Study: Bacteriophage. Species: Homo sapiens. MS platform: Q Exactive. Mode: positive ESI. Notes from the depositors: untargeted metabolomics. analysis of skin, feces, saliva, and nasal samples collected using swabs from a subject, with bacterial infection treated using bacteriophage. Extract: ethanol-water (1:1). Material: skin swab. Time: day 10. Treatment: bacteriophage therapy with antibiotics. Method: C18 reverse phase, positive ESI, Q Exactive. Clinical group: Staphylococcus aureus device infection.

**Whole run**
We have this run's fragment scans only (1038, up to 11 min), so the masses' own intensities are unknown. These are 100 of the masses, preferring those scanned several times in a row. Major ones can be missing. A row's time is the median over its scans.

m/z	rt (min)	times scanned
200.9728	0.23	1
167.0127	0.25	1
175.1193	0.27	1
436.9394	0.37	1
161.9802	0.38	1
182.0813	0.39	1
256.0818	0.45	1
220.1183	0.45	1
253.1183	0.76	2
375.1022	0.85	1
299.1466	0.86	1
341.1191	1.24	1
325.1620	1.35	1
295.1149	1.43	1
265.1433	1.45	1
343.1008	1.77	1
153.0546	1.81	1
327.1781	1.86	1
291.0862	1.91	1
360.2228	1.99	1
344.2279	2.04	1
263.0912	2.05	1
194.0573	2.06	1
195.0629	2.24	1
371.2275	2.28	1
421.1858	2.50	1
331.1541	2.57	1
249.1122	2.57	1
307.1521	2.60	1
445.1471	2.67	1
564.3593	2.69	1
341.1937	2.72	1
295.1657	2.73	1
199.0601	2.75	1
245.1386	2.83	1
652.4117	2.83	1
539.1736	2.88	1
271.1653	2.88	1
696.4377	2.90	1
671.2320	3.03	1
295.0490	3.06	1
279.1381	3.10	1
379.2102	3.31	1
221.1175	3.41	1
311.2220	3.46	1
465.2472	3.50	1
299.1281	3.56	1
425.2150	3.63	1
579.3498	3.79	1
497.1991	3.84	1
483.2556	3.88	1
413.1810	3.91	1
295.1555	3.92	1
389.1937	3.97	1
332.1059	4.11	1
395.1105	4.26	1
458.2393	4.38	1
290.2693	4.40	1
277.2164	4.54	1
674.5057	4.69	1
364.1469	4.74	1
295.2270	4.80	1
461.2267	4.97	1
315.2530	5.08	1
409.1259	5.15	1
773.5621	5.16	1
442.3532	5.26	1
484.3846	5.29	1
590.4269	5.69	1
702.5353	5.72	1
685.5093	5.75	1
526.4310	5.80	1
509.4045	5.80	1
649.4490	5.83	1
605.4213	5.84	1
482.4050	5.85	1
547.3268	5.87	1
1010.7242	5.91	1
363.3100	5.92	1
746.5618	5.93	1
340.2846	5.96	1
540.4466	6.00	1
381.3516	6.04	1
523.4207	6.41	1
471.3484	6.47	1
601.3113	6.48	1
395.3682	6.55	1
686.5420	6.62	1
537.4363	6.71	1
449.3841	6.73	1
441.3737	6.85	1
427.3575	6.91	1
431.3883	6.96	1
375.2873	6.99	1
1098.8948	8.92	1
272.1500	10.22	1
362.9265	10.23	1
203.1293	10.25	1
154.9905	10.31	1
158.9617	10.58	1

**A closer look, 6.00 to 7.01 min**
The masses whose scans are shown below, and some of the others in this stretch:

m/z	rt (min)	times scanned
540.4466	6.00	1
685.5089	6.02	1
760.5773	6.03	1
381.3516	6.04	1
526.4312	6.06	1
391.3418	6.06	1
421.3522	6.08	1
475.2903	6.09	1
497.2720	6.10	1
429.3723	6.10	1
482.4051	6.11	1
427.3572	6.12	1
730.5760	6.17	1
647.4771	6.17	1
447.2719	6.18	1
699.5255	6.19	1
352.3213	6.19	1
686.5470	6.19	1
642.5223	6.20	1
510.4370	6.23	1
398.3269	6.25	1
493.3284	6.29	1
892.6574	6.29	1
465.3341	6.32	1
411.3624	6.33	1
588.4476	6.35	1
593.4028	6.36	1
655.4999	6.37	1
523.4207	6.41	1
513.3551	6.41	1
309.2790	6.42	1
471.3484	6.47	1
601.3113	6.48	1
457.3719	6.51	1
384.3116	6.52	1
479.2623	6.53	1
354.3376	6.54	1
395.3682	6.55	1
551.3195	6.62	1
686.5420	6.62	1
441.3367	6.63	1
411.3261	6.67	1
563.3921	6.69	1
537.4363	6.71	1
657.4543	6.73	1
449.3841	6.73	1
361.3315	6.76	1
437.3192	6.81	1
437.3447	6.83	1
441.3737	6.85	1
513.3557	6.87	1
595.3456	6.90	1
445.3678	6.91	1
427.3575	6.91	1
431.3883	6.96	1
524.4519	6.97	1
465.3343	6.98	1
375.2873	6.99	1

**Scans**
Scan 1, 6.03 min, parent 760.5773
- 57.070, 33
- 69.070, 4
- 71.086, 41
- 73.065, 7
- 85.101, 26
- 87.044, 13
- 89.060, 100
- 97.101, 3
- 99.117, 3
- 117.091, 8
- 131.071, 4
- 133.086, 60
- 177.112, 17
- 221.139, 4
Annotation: Tentatively CCCCCCCCCCCCCCOCCOCCOCCOCCOCCOCCOCCOCCOCCOCCOCCOCCO or a related isomer (C38H78O13, [M+NH4]+). Class: Organooxygen compounds.
Annotated peaks: 177.112 C8H17O4+; 133.086 C6H13O3+; 131.071 C6H11O3+; 117.091 C6H13O2+; 89.060 C4H9O2+; 87.044 C4H7O2+; 85.101 C6H13+; 73.065 C4H9O+; 71.086 C5H11+; 57.070 C4H9+

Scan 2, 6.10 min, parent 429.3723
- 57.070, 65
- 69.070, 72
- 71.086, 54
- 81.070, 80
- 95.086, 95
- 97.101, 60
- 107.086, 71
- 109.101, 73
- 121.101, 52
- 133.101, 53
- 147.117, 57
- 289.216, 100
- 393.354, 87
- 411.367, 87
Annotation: C29H49O2+; most likely C29H48O2 as [M+H]+. No structure assigned.
Annotated peaks: 289.216 C19H29O2+; 147.117 C11H15+; 133.101 C10H13+; 121.101 C9H13+; 109.101 C8H13+; 107.086 C8H11+; 97.101 C7H13+; 95.086 C7H11+; 81.070 C6H9+; 71.086 C5H11+; 69.070 C5H9+; 57.070 C4H9+
Candidates for C29H48O2 [M+H]+, with the chance of each: 6alpha-hydroxystigmast-4-en-3-one, CCC(CCC(C)C1CCC2C3CC(O)C4=CC(=O)CCC4(C)C3CCC12C)C(C)C (0.06); CCC(CCC(C)C1CCC2C3C(=O)C=C4CC(O)CCC4(C)C3CCC12C)C(C)C (0.06); something else (0.88)

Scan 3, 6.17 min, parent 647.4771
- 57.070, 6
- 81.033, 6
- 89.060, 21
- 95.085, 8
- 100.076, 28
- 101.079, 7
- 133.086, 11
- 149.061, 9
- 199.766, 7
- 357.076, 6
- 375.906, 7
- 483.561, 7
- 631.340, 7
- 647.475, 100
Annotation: Small ions: 133.086 C6H13O3+, 100.076 C5H10NO+, 95.085 C7H11+, 89.060 C4H9O2+, 81.033 C5H5O+, 57.070 C4H9+. Commonly read as 133.086 (polyethylene glycol unit), 89.060 (polyethylene glycol unit), though other structures fit. Candidate ion formulas, none certain: C34H68N2O7P+ 0.14. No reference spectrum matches.

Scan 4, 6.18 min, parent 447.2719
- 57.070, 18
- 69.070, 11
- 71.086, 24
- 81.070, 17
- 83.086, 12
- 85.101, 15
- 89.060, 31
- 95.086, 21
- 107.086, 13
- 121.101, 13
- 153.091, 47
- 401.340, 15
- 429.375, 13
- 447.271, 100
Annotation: Ion formula probably C24H40NaO6+. Another ion of the same compound would help confirm this.
Annotated peaks: 447.271 precursor; 153.091 C9H13O2+; 121.101 C9H13+; 107.086 C8H11+; 95.086 C7H11+; 85.101 C6H13+; 83.086 C6H11+; 81.070 C6H9+; 71.086 C5H11+; 69.070 C5H9+; 57.070 C4H9+

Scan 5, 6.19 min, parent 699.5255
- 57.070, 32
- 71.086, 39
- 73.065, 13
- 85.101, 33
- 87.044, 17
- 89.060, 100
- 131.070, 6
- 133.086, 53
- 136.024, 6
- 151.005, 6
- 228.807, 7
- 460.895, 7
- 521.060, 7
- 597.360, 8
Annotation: Tentatively CCCCCCCCCCCCCCOCCOCCOCCOCCOCCOCCOCCOCCOCCOCCOCCO or a related isomer (C36H74O12, [M+H]+).
Annotated peaks: 133.086 C6H13O3+; 131.070 C6H11O3+; 89.060 C4H9O2+; 87.044 C4H7O2+; 85.101 C6H13+; 73.065 C4H9O+; 71.086 C5H11+; 57.070 C4H9+

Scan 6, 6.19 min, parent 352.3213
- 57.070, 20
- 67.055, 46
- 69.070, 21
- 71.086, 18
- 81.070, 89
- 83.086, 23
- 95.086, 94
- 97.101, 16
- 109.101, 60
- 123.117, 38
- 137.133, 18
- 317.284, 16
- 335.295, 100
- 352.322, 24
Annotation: Tentatively the lipid FA 22:3 (C22H38O2, [M+NH4]+).
Annotated peaks: 352.322 precursor; 335.295 C22H39O2+; 317.284 C22H37O+; 137.133 C10H17+; 123.117 C9H15+; 109.101 C8H13+; 97.101 C7H13+; 95.086 C7H11+; 83.086 C6H11+; 81.070 C6H9+; 71.086 C5H11+; 69.070 C5H9+; 67.055 C5H7+; 57.070 C4H9+

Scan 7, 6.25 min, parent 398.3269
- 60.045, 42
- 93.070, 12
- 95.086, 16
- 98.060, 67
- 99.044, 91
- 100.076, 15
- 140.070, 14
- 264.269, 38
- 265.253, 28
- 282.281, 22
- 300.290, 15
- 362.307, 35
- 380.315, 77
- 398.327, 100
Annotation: Tentatively the lipid Cer 23:1;O4 (C23H45NO5, [M+H-H2O]+).
Annotated peaks: 398.327 precursor; 362.307 C23H40NO2+; 300.290 C18H38NO2+; 265.253 C18H33O+; 264.269 C18H34N+; 140.070 C7H10NO2+; 100.076 C5H10NO+; 99.044 C5H7O2+; 98.060 C5H8NO+; 95.086 C7H11+; 93.070 C7H9+; 60.045 C2H6NO+

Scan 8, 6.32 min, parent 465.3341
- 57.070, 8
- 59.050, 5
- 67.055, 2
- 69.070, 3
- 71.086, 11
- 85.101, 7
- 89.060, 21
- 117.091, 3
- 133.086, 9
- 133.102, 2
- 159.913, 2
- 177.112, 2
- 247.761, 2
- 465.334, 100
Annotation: Ion formula probably C29H46NaO3+. Another ion of the same compound would help confirm this.
Annotated peaks: 465.334 precursor; 133.102 C10H13+; 117.091 C6H13O2+; 85.101 C6H13+; 71.086 C5H11+; 69.070 C5H9+; 67.055 C5H7+; 59.050 C3H7O+; 57.070 C4H9+

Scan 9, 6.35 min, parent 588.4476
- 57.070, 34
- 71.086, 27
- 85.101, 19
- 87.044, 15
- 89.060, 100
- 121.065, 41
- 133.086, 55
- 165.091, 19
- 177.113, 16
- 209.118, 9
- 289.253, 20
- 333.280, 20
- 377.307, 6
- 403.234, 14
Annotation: Tentatively CCCCCCCCCCCCc1ccc(OCCOCCOCCOCCOCCOCCOCCO)cc1 or a related isomer (C32H58O8, [M+NH4]+).
Annotated peaks: 403.234 C20H35O8+; 289.253 C20H33O+; 209.118 C12H17O3+; 165.091 C10H13O2+; 121.065 C8H9O+; 87.044 C4H7O2+; 85.101 C6H13+; 71.086 C5H11+; 57.070 C4H9+
Candidates for C32H58O8 [M+NH4]+, with the chance of each: CCCCCCCCCCCCc1ccc(OCCOCCOCCOCCOCCOCCOCCO)cc1 (0.09); CCCCCCCCCCC(C)c1ccc(OCCOCCOCCOCCOCCOCCOCCO)cc1 (in silico) (0.03); something else (0.88)

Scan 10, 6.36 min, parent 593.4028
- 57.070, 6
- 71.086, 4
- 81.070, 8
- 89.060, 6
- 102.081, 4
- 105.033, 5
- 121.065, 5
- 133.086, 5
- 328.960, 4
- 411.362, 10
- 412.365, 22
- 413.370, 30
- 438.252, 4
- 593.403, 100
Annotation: Appears at about the same time as scan 9, and together they fit one molecule, C32H58O8, as [M+NH4]+ there and [M+Na]+ here. So this ion is probably C32H58NaO8+.

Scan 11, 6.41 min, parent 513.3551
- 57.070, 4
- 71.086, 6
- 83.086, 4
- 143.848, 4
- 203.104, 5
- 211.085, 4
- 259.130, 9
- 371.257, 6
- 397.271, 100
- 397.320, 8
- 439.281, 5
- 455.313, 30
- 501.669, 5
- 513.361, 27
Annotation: Ion formula probably C30H50NaO5+.
Annotated peaks: 513.361 precursor; 455.313 C27H44NaO4+; 397.271 C24H38NaO3+; 371.257 C22H36NaO3+; 259.130 C14H20NaO3+; 203.104 C11H16NaO2+; 83.086 C6H11+; 71.086 C5H11+; 57.070 C4H9+

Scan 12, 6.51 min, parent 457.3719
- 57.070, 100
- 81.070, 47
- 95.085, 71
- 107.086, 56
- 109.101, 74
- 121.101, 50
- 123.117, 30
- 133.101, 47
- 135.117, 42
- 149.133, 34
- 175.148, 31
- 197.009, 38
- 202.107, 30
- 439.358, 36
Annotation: Small ions: 149.133 C11H17+, 135.117 C10H15+, 133.101 C10H13+, 123.117 C9H15+, 121.101 C9H13+, 109.101 C8H13+, 107.086 C8H11+, 95.085 C7H11+, 81.070 C6H9+, 57.070 C4H9+. Candidate ion formulas, none certain: C27H53O3S+ 0.27. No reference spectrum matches.

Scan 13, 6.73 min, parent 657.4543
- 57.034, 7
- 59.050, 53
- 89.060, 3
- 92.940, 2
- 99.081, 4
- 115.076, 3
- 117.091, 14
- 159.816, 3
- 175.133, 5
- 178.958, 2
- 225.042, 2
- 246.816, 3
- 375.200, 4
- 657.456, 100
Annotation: C34H66NaO10+; most likely C34H66O10 as [M+Na]+. No structure assigned. Class: Fatty Acyls. Another ion of the same compound would help confirm this.
Annotated peaks: 657.456 precursor; 375.200 C16H32NaO8+; 175.133 C9H19O3+; 117.091 C6H13O2+; 115.076 C6H11O2+; 99.081 C6H11O+; 59.050 C3H7O+; 57.034 C3H5O+

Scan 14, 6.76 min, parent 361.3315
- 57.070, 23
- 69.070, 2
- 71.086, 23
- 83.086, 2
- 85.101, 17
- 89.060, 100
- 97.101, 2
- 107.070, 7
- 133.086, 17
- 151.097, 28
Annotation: Tentatively 2-[2-(2-pentadecoxyethoxy)ethoxy]ethanol, CCCCCCCCCCCCCCCOCCOCCOCCO or a related isomer (C21H44O4, [M+H]+).
Annotated peaks: 151.097 C6H15O4+; 107.070 C4H11O3+; 85.101 C6H13+; 71.086 C5H11+; 57.070 C4H9+

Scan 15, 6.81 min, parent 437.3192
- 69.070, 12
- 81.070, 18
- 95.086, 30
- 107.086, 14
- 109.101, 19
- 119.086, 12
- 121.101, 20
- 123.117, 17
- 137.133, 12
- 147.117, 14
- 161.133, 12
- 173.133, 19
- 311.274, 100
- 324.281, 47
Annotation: Small ions: 173.133 C13H17+, 161.133 C12H17+, 147.117 C11H15+, 137.133 C10H17+, 123.117 C9H15+, 121.101 C9H13+, 119.086 C9H11+, 109.101 C8H13+, 107.086 C8H11+, 95.086 C7H11+, 81.070 C6H9+, 69.070 C5H9+. Candidate ion formulas, none certain: C33H41+ 0.08. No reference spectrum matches.

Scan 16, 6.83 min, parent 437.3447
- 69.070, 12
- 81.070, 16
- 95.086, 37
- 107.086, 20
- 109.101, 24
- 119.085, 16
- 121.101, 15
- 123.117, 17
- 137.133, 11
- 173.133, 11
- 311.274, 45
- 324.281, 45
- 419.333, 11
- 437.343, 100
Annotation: Candidate ion formulas, none certain: C27H49O2S+ 0.71. If C27H49O2S+: fragments: 173.133 C13H17+, 137.133 C10H17+, 123.117 C9H15+, 121.101 C9H13+, 119.085 C9H11+, 109.101 C8H13+, 107.086 C8H11+, 95.086 C7H11+, 81.070 C6H9+, 69.070 C5H9+. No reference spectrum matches.

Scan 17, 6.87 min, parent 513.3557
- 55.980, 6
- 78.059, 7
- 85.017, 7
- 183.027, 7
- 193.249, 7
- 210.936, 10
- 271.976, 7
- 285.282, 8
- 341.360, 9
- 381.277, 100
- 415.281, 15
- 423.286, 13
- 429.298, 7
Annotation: Ion formula probably C30H50NaO5+. Another ion of the same compound would help confirm this.
Annotated peaks: 429.298 C25H42NaO4+; 423.286 C26H40NaO3+; 415.281 C24H40NaO4+; 381.277 C24H38NaO2+; 183.027 C6H8NaO5+

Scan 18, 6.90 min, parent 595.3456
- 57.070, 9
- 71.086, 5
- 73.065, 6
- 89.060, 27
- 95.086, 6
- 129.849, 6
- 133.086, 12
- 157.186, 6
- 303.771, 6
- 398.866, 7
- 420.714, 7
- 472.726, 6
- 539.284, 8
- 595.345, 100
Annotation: Ion formula probably C30H52NaO10+.
Annotated peaks: 595.345 precursor; 539.284 C26H44NaO10+; 133.086 C6H13O3+; 95.086 C7H11+; 89.060 C4H9O2+; 73.065 C4H9O+; 71.086 C5H11+; 57.070 C4H9+

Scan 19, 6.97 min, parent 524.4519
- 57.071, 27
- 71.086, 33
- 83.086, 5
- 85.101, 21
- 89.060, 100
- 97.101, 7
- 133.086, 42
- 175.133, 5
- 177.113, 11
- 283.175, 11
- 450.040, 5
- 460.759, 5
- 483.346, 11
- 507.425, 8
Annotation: Tentatively CCCCCCCCCCCCCCCCOCCOCCOCCOCCOCCOCCO or a related isomer (C28H58O7, [M+NH4]+). Class: Organooxygen compounds.
Annotated peaks: 507.425 C28H59O7+; 283.175 C12H27O7+; 175.133 C9H19O3+; 97.101 C7H13+; 85.101 C6H13+; 83.086 C6H11+; 71.086 C5H11+; 57.071 C4H9+

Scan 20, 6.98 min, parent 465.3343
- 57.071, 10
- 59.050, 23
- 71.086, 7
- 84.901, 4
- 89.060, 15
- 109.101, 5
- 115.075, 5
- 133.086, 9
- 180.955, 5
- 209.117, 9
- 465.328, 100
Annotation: Small ions: 133.086 C6H13O3+, 115.075 C6H11O2+, 109.101 C8H13+, 89.060 C4H9O2+, 71.086 C5H11+, 59.050 C3H7O+. Commonly read as 133.086 (polyethylene glycol unit), 89.060 (polyethylene glycol unit), though other structures fit. Formula: undetermined. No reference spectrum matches.

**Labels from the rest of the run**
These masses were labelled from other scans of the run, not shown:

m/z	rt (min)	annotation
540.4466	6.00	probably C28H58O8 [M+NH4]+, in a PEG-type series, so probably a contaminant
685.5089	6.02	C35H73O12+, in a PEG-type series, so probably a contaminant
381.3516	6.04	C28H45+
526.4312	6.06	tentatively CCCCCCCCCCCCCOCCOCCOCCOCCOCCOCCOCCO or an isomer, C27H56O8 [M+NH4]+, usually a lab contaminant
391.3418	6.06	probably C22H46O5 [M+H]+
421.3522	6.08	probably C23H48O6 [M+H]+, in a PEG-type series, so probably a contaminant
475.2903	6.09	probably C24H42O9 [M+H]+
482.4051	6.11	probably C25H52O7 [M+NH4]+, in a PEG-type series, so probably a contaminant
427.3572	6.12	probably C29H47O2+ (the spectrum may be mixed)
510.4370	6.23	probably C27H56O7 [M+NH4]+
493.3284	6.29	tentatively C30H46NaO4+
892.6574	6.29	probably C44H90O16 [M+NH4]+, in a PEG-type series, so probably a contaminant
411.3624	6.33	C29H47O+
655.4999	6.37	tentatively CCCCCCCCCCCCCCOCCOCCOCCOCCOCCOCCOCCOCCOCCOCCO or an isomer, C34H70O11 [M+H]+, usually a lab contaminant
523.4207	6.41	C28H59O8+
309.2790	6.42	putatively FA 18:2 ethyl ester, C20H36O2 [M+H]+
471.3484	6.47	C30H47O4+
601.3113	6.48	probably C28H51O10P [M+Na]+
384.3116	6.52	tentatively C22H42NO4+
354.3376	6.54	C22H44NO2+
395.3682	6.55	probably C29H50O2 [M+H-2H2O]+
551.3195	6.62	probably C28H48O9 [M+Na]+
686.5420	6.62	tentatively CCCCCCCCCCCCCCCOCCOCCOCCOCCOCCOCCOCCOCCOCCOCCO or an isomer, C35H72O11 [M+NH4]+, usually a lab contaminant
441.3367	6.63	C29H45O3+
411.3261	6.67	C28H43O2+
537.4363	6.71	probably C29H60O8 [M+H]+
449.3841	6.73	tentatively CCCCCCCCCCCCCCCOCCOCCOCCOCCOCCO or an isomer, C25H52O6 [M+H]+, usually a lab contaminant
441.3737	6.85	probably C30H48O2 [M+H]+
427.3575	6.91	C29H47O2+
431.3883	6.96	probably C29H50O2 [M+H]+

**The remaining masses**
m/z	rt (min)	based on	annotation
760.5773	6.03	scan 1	tentatively CCCCCCCCCCCCCCOCCOCCOCCOCCOCCOCCOCCOCCOCCOCCOCCOCCO or an isomer, C38H78O13 [M+NH4]+, usually a lab contaminant
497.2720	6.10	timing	probably [M+Na]+ of the molecule that gives 475.2903 (C24H42O9)
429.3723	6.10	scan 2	probably C29H48O2 [M+H]+
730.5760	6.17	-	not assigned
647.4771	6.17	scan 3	not assigned
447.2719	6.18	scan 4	tentatively C24H40NaO6+
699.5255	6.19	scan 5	tentatively CCCCCCCCCCCCCCOCCOCCOCCOCCOCCOCCOCCOCCOCCOCCOCCO or an isomer, C36H74O12 [M+H]+, usually a lab contaminant
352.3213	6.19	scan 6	tentatively FA 22:3, C22H38O2 [M+NH4]+
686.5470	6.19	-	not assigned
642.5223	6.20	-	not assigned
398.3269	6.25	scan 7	tentatively Cer 23:1;O4, C23H45NO5 [M+H-H2O]+
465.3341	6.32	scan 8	tentatively C29H46NaO3+
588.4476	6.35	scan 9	tentatively CCCCCCCCCCCCc1ccc(OCCOCCOCCOCCOCCOCCOCCO)cc1 or an isomer, C32H58O8 [M+NH4]+, usually a lab contaminant
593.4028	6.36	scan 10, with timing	probably [M+Na]+ of the molecule that gives 588.4476 (tentatively CCCCCCCCCCCCc1ccc(OCCOCCOCCOCCOCCOCCOCCO)cc1 or an isomer), usually a lab contaminant
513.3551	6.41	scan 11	tentatively C30H50NaO5+
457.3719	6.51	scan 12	not assigned
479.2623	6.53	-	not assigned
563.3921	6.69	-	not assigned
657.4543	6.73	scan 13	probably C34H66O10 [M+Na]+
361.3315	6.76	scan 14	tentatively 2-[2-(2-pentadecoxyethoxy)ethoxy]ethanol or an isomer, C21H44O4 [M+H]+, usually a lab contaminant
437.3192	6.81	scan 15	not assigned
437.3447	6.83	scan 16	not assigned
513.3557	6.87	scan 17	tentatively C30H50NaO5+
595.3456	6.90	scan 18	tentatively C30H52NaO10+
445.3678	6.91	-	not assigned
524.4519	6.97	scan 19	tentatively CCCCCCCCCCCCCCCCOCCOCCOCCOCCOCCOCCO or an isomer, C28H58O7 [M+NH4]+, usually a lab contaminant
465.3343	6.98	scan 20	not assigned
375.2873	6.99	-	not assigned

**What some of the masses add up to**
- At 6.09 min, 2 masses probably come from one molecule, C24H42O9: 475.2903 [M+H]+ and 497.2720 [M+Na]+.
- At 6.35 min, 2 masses probably come from one molecule, tentatively CCCCCCCCCCCCc1ccc(OCCOCCOCCOCCOCCOCCOCCO)cc1 or an isomer (C32H58O8), usually a lab contaminant: 588.4476 [M+NH4]+ and 593.4028 [M+Na]+.